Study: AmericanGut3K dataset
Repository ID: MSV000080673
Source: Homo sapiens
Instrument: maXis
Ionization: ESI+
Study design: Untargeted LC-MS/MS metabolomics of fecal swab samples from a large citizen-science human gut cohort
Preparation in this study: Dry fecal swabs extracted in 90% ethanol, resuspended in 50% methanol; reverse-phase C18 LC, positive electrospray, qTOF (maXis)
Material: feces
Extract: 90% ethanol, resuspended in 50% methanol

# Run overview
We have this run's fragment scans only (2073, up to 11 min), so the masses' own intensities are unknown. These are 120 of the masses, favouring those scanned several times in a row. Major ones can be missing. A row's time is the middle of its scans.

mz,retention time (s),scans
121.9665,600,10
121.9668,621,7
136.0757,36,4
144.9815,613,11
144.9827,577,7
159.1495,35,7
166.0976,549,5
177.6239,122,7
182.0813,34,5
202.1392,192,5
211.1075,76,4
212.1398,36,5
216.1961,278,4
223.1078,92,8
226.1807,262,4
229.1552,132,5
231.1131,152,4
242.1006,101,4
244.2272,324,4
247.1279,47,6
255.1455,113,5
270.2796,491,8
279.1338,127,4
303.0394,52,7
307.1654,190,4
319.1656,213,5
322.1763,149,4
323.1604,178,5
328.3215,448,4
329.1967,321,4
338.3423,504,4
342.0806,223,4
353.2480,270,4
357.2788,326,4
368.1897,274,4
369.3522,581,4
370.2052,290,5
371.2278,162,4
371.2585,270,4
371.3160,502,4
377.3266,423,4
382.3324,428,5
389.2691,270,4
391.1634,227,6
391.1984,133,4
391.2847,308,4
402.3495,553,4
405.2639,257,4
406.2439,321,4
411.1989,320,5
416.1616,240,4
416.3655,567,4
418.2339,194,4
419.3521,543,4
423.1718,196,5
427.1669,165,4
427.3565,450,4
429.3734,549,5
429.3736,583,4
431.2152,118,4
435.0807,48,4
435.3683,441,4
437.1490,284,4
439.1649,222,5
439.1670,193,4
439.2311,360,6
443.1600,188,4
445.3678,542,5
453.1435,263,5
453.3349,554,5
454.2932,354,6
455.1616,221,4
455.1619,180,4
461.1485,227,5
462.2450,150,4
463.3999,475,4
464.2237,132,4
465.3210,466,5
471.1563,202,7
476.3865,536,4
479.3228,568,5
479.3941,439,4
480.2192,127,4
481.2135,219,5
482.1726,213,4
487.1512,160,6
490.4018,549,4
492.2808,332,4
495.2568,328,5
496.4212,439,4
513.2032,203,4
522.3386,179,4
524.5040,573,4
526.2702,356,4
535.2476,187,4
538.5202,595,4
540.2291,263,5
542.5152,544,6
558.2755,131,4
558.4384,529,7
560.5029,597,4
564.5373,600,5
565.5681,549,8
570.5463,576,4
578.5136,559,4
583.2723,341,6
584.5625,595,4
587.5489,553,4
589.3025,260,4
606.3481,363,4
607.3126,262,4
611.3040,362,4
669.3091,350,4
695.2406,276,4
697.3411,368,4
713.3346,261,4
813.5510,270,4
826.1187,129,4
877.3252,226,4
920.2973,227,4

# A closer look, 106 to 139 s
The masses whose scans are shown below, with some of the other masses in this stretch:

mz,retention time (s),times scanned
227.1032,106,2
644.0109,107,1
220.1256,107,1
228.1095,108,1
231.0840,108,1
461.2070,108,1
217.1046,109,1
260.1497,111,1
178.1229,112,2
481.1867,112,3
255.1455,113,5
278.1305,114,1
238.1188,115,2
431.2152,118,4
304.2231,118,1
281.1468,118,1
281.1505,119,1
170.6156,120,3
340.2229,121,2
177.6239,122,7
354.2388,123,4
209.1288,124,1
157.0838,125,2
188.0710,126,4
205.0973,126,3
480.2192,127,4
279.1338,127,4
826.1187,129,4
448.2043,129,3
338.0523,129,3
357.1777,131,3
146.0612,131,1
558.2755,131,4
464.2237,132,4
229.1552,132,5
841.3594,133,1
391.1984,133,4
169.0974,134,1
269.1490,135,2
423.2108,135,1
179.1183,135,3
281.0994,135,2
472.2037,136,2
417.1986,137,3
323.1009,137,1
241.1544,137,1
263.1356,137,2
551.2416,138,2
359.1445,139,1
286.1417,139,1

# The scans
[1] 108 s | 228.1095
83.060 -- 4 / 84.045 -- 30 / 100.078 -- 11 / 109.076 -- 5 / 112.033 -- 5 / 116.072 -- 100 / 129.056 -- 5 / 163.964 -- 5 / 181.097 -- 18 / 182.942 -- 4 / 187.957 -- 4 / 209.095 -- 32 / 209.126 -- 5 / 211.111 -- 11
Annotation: Ion formula probably C8H14N5O3+. Another ion of the same compound would help confirm this.

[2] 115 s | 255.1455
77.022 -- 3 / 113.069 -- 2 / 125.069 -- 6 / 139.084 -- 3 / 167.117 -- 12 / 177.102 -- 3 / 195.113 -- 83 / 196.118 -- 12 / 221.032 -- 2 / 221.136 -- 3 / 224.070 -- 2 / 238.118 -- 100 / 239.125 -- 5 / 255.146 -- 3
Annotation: Ion formula probably C11H19N4O3+. This scan alone may not settle the call. Estimated probability 0.87.
Assigned peaks: 255.146 = C11H19N4O3+ precursor; 238.118 = C11H16N3O3+; 195.113 = C10H15N2O2+

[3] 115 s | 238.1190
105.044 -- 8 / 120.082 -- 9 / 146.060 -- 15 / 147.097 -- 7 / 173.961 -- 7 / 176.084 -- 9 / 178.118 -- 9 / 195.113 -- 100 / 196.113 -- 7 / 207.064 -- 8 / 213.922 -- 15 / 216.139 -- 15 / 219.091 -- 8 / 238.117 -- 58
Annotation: Losses from the precursor: HNCO to 195.113.

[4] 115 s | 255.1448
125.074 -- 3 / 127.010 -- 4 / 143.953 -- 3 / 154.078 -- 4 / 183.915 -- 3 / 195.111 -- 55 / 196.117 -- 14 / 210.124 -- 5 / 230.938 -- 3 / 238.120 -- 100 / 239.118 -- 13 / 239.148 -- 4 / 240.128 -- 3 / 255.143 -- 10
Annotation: Ion formula probably C11H19N4O3+. This scan alone may not settle the call. Estimated probability 0.77.
Assigned peaks: 255.143 = C11H19N4O3+ precursor; 238.120 = C11H16N3O3+; 210.124 = C10H16N3O2+

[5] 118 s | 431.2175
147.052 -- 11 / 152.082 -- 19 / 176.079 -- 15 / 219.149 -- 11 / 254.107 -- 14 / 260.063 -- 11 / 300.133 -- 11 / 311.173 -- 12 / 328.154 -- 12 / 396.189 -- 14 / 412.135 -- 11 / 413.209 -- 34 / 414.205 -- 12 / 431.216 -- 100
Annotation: Ion formula probably C23H31N2O6+.

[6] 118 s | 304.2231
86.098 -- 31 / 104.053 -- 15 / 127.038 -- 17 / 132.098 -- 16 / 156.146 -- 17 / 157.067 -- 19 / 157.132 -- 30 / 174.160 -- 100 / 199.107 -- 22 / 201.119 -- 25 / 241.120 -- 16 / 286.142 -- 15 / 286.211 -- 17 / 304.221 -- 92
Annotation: By mass alone: 174.160 C8H20N3O+.

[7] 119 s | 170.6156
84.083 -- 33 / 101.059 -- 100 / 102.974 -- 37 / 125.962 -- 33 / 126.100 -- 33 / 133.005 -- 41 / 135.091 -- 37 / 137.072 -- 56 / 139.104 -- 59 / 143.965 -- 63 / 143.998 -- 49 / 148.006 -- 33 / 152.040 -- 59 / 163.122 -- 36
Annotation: No annotation.

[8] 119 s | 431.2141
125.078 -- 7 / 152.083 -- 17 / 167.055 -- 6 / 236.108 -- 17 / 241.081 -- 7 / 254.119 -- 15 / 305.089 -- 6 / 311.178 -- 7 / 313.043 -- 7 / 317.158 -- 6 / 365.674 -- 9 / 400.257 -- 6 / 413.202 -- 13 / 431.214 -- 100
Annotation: Ranked ion formulas (unconfirmed): C18H31N4O8+ 0.20.

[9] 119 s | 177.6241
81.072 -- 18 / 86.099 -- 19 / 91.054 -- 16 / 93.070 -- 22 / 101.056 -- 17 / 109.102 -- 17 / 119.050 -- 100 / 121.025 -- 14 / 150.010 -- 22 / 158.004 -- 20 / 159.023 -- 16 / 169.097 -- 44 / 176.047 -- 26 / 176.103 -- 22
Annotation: Unknown.

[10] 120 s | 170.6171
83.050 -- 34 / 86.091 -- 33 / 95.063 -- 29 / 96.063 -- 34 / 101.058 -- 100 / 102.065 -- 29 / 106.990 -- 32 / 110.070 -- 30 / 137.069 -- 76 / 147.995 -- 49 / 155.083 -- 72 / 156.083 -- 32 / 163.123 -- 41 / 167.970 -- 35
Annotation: Unknown.

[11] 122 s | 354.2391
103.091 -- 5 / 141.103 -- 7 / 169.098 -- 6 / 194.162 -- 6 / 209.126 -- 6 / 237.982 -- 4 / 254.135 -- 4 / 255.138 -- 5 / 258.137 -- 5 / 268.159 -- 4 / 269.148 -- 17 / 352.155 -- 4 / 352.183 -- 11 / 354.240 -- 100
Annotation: Ion formula probably C18H32N3O4+. This spectrum alone may not be enough to confirm it.

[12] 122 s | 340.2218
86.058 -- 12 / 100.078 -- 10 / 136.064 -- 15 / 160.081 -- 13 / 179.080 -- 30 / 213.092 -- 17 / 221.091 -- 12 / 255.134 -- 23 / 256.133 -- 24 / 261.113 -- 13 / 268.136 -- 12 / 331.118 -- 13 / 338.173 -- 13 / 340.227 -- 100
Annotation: No confident match or formula.

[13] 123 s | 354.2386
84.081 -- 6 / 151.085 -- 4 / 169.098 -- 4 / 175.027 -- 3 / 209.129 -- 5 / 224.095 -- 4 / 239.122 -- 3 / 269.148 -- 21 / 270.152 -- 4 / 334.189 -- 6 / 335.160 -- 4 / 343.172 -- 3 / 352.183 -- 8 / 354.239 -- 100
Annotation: By mass alone: 84.081 C5H10N+. Commonly read as 84.081 (lysine or pipecolate immonium), though other structures fit.

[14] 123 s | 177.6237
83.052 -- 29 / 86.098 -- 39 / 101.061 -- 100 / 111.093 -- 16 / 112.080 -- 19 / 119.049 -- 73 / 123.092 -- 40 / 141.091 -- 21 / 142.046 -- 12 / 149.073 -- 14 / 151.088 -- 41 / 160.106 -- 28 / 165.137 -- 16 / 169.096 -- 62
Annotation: No confident match or formula.

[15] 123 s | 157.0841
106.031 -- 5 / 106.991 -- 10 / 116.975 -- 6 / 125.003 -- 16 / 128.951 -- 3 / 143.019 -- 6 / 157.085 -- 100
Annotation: Ion formula probably C6H14NaO3+.

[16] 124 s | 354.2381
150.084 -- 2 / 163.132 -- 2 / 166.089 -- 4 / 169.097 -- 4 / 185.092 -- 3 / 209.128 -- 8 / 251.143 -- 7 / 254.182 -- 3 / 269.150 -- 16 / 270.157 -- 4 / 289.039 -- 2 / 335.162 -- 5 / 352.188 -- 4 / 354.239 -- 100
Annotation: Not annotated.

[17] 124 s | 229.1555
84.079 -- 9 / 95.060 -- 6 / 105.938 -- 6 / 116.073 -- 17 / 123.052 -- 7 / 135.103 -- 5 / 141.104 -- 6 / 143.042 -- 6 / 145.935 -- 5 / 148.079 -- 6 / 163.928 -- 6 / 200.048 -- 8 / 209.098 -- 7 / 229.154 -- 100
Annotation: The ion is C11H21N2O3+. This scan alone may not settle the call.

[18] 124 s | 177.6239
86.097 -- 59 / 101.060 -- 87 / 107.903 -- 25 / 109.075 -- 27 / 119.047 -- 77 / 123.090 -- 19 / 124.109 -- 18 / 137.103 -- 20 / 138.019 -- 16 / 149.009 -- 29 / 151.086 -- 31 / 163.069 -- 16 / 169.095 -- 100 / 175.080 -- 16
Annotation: Unknown.

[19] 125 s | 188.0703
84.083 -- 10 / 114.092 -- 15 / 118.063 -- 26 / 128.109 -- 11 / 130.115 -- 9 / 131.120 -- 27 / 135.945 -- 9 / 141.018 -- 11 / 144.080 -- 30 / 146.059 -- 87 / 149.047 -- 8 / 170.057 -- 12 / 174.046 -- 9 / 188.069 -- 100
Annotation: Losses from the precursor: C2H2O to 146.059, CO2 to 144.080. By mass alone: 114.092 C6H12NO+.

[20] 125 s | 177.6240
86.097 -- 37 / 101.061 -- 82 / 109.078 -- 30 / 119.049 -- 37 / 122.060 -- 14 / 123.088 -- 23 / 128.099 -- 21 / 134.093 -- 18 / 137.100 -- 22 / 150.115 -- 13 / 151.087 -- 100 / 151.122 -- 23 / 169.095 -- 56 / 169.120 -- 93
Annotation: Not annotated.

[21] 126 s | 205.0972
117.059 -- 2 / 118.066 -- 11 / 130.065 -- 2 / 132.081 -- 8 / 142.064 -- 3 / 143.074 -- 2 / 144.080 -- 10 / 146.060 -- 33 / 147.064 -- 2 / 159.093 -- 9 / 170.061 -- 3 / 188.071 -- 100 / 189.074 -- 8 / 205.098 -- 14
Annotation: Putatively Tryptophan (C11H12N2O2, [M+H]+): NC(Cc1c[nH]c2ccccc12)C(=O)O Alternative with the same formula: O=C(O)CNCc1c[nH]c2ccccc12. Class: Indoles and derivatives.
Assigned peaks: 205.098 = C11H13N2O2+ precursor; 188.071 = C11H10NO2+; 170.061 = C11H8NO+; 146.060 = C9H8NO+; 144.080 = C10H10N+; 142.064 = C10H8N+; 132.081 = C9H10N+; 130.065 = C9H8N+; 118.066 = C8H8N+

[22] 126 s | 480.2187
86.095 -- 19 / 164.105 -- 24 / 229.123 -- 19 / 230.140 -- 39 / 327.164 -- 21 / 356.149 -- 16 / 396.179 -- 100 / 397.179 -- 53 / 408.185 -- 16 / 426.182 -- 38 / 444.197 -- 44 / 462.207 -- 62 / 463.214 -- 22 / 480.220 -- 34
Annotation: Ion formula probably C19H34N3O11+. This scan alone may not settle the call.

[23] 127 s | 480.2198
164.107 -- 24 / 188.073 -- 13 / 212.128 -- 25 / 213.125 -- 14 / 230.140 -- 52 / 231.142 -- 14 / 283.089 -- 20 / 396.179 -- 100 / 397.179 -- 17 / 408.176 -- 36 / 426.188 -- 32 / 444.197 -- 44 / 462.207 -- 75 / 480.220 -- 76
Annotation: Likely formula C19H33N3O11 ([M+H]+, ion C19H34N3O11+). Estimated probability 0.77.
Assigned peaks: 480.220 = C19H34N3O11+ precursor; 462.207 = C19H32N3O10+; 444.197 = C19H30N3O9+; 426.188 = C19H28N3O8+; 408.176 = C19H26N3O7+; 213.125 = C10H17N2O3+; 212.128 = C11H18NO3+; 164.107 = C10H14NO+
Structure candidates for C19H33N3O11 [M+H]+, most likely first: CC(C)CC(NCC(=O)C(O)C(O)C(O)CO)C(=O)NC(CC(=O)O)C(=O)NC(C)C(=O)O (in silico): 12%; other: 88%

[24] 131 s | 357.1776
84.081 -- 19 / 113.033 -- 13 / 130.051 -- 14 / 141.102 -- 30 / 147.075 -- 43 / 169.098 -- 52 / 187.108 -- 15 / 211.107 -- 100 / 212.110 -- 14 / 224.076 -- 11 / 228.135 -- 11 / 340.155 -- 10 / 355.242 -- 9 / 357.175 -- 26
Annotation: Likely formula C15H24N4O6 ([M+H]+, ion C15H25N4O6+). Estimated probability 0.95. Likely class: Carboxylic acids and derivatives.
Assigned peaks: 357.175 = C15H25N4O6+ precursor; 228.135 = C10H18N3O3+; 211.107 = C10H15N2O3+; 187.108 = C8H15N2O3+; 169.098 = C8H13N2O2+; 141.102 = C7H13N2O+; 130.051 = C5H8NO3+; 84.081 = C5H10N+
Structure candidates for C15H24N4O6 [M+H]+, most likely first: CC(C)CC1NC(=O)C(CC(=O)NC(CCC(N)=O)C(=O)O)NC1=O (in silico): 12%; other: 88%

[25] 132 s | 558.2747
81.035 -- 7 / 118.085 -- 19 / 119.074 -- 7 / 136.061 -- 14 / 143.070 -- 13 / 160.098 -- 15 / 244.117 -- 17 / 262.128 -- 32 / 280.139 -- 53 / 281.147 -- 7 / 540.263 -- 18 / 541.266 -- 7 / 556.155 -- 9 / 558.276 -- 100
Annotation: Losses from the precursor: H2O to 540.263.

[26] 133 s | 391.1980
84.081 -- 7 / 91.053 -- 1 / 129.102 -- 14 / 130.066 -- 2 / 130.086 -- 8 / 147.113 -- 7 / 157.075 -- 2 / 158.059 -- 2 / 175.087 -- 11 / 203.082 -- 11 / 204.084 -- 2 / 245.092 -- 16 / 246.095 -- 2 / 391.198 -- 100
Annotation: Likely formula C19H26N4O5 ([M+H]+, ion C19H27N4O5+). Estimated probability 0.97. Likely class: Carboxylic acids and derivatives.
Assigned peaks: 391.198 = C19H27N4O5+ precursor; 245.092 = C13H13N2O3+; 203.082 = C11H11N2O2+; 175.087 = C10H11N2O+; 158.059 = C8H6N4+•; 147.113 = C6H15N2O2+; 130.086 = C6H12NO2+; 130.066 = C9H8N+; 129.102 = C6H13N2O+; 84.081 = C5H10N+
Structure candidates for C19H26N4O5 [M+H]+, most likely first: NCCCCC(NC(=O)CC1NC(=O)C(Cc2ccccc2)NC1=O)C(=O)O (in silico): 19%; other: 81%

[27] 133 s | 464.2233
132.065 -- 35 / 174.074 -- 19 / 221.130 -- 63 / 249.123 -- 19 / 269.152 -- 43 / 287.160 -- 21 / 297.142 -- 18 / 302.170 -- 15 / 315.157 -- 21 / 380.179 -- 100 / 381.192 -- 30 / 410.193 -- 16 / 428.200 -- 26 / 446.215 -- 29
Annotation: Likely formula C19H33N3O10 ([M+H]+, ion C19H34N3O10+). Estimated probability 0.75.
Assigned peaks: 446.215 = C19H32N3O9+; 410.193 = C19H28N3O7+; 315.157 = C14H23N2O6+; 302.170 = C13H24N3O5+; 287.160 = C13H23N2O5+; 269.152 = C16H19N3O+•; 249.123 = C13H17N2O3+; 221.130 = C12H17N2O2+; 132.065 = C5H10NO3+
Structure candidates for C19H33N3O10 [M+H]+, most likely first: CCC(C)C(NC(=O)CNCC(=O)C(O)C(O)C(O)CO)C(=O)N1CC(O)CC1C(=O)O (in silico): 5%; CC(C)CC(NC(=O)CNCC(=O)C(O)C(O)C(O)CO)C(=O)N1CC(O)CC1C(=O)O (in silico): 5%; other: 90%

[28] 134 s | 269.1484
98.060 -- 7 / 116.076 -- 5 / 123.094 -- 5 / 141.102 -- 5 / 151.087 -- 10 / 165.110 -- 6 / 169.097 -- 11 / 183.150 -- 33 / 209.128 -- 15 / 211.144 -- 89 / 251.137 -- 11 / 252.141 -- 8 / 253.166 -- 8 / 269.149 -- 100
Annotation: Losses from the precursor: H2O to 251.137, C2H4O2 to 209.128. By mass alone: 169.097 C8H13N2O2+, 151.087 C8H11N2O+, 98.060 C5H8NO+. Ranked ion formulas (unconfirmed): C13H21N2O4+ 0.46.

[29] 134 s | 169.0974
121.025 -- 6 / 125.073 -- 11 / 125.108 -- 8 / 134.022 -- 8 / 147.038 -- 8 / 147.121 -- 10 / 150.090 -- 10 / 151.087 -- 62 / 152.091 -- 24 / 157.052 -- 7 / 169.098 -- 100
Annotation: Likely formula C8H12N2O2 ([M+H]+, ion C8H13N2O2+).

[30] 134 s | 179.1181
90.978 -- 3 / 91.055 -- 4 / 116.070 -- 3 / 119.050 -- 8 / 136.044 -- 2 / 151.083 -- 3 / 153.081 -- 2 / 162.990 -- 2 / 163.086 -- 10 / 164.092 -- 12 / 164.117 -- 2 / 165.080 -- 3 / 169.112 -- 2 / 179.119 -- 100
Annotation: Ion formula probably C10H15N2O+. This scan alone may not settle the call.

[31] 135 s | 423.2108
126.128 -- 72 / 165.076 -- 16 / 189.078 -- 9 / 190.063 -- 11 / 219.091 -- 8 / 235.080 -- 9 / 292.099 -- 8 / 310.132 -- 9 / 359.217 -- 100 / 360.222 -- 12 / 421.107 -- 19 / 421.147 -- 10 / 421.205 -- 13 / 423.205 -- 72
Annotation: By mass alone: 126.128 C8H16N+.

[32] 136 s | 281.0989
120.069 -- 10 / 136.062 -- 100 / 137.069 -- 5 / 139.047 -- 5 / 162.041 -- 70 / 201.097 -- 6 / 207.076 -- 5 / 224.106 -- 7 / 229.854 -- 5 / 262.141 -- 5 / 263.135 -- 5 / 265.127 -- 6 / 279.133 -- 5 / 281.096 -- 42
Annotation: [M+H]+ of C10H12N6O4; best candidate, uncertain: 3-hydroxy-2-(7H-purin-6-ylcarbamoylamino)butanoic acid, CC(O)C(NC(=O)Nc1ncnc2nc[nH]c12)C(=O)O. Estimated probability 0.61.
Assigned peaks: 162.041 = C6H4N5O+; 136.062 = C5H6N5+; 120.069 = C7H8N2+•
Structure candidates for C10H12N6O4 [M+H]+, most likely first: 3-hydroxy-2-(7H-purin-6-ylcarbamoylamino)butanoic acid, CC(O)C(NC(=O)Nc1ncnc2nc[nH]c12)C(=O)O: 61%; other: 39%

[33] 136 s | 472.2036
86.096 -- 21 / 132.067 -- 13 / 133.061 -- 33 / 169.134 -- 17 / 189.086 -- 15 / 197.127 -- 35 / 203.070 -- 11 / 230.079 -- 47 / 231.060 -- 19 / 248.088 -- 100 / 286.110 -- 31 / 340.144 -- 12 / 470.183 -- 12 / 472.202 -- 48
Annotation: Likely formula C19H29N5O9 ([M+H]+, ion C19H30N5O9+). This scan alone may not settle the call. Estimated probability 0.75.
Assigned peaks: 472.202 = C19H30N5O9+ precursor; 248.088 = C8H14N3O6+; 197.127 = C8H15N5O+•; 169.134 = C9H17N2O+; 133.061 = C4H9N2O3+; 86.096 = C5H12N+

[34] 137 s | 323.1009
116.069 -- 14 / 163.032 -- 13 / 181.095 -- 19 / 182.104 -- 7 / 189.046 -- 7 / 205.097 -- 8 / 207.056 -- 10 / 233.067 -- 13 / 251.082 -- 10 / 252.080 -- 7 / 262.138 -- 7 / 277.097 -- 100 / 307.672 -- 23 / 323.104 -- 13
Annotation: Ion formula probably C11H20N2O7P+.

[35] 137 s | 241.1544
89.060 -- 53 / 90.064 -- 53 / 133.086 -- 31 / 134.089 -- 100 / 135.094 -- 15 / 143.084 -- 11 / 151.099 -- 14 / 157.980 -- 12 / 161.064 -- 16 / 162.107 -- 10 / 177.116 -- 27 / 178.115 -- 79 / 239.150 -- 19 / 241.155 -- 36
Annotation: By mass alone: 133.086 C6H13O3+, 89.060 C4H9O2+. Commonly read as 133.086 (polyethylene glycol unit), 89.060 (polyethylene glycol unit), though other structures fit.

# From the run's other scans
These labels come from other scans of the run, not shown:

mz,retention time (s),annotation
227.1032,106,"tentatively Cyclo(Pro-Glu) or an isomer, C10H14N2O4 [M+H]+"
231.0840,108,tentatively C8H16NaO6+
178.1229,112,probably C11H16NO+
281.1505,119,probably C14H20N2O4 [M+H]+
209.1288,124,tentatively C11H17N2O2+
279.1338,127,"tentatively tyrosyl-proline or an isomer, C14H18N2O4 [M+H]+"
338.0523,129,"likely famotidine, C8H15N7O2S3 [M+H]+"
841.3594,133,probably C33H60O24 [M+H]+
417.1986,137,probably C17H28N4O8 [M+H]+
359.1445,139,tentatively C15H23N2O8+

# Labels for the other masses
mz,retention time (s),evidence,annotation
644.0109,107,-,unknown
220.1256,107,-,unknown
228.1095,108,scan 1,tentatively C8H14N5O3+
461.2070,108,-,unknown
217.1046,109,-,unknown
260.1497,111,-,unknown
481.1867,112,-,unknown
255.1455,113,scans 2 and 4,tentatively C11H19N4O3+
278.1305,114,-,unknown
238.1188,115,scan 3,unknown
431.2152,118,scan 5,tentatively C23H31N2O6+
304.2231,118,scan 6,unknown
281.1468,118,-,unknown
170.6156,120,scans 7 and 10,unknown
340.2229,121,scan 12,unknown
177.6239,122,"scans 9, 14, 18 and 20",unknown
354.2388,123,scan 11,tentatively C18H32N3O4+
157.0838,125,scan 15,tentatively C6H14NaO3+
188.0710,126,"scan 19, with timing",probably [M+H-NH3]+ of the molecule that gives 205.0973 (putatively Tryptophan or an isomer)
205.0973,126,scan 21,"putatively Tryptophan or an isomer, C11H12N2O2 [M+H]+"
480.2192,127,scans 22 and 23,probably C19H33N3O11 [M+H]+
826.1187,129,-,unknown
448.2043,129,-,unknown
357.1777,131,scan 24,probably C15H24N4O6 [M+H]+
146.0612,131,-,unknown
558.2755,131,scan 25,unknown
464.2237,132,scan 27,probably C19H33N3O10 [M+H]+
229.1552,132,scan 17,probably C11H21N2O3+
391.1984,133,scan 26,probably C19H26N4O5 [M+H]+
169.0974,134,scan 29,probably C8H12N2O2 [M+H]+
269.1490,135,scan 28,unknown
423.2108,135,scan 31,unknown
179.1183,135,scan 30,tentatively C10H15N2O+
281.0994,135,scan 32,"tentatively 3-hydroxy-2-(7H-purin-6-ylcarbamoylamino)butanoic acid, C10H12N6O4 [M+H]+"
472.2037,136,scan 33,probably C19H29N5O9 [M+H]+
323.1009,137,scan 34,tentatively C11H20N2O7P+
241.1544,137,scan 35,unknown
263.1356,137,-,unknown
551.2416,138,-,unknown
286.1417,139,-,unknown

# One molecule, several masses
- At 126 s, 2 masses probably come from one molecule, putatively Tryptophan or an isomer (C11H12N2O2): 205.0973 [M+H]+ and 188.0710 [M+H-NH3]+.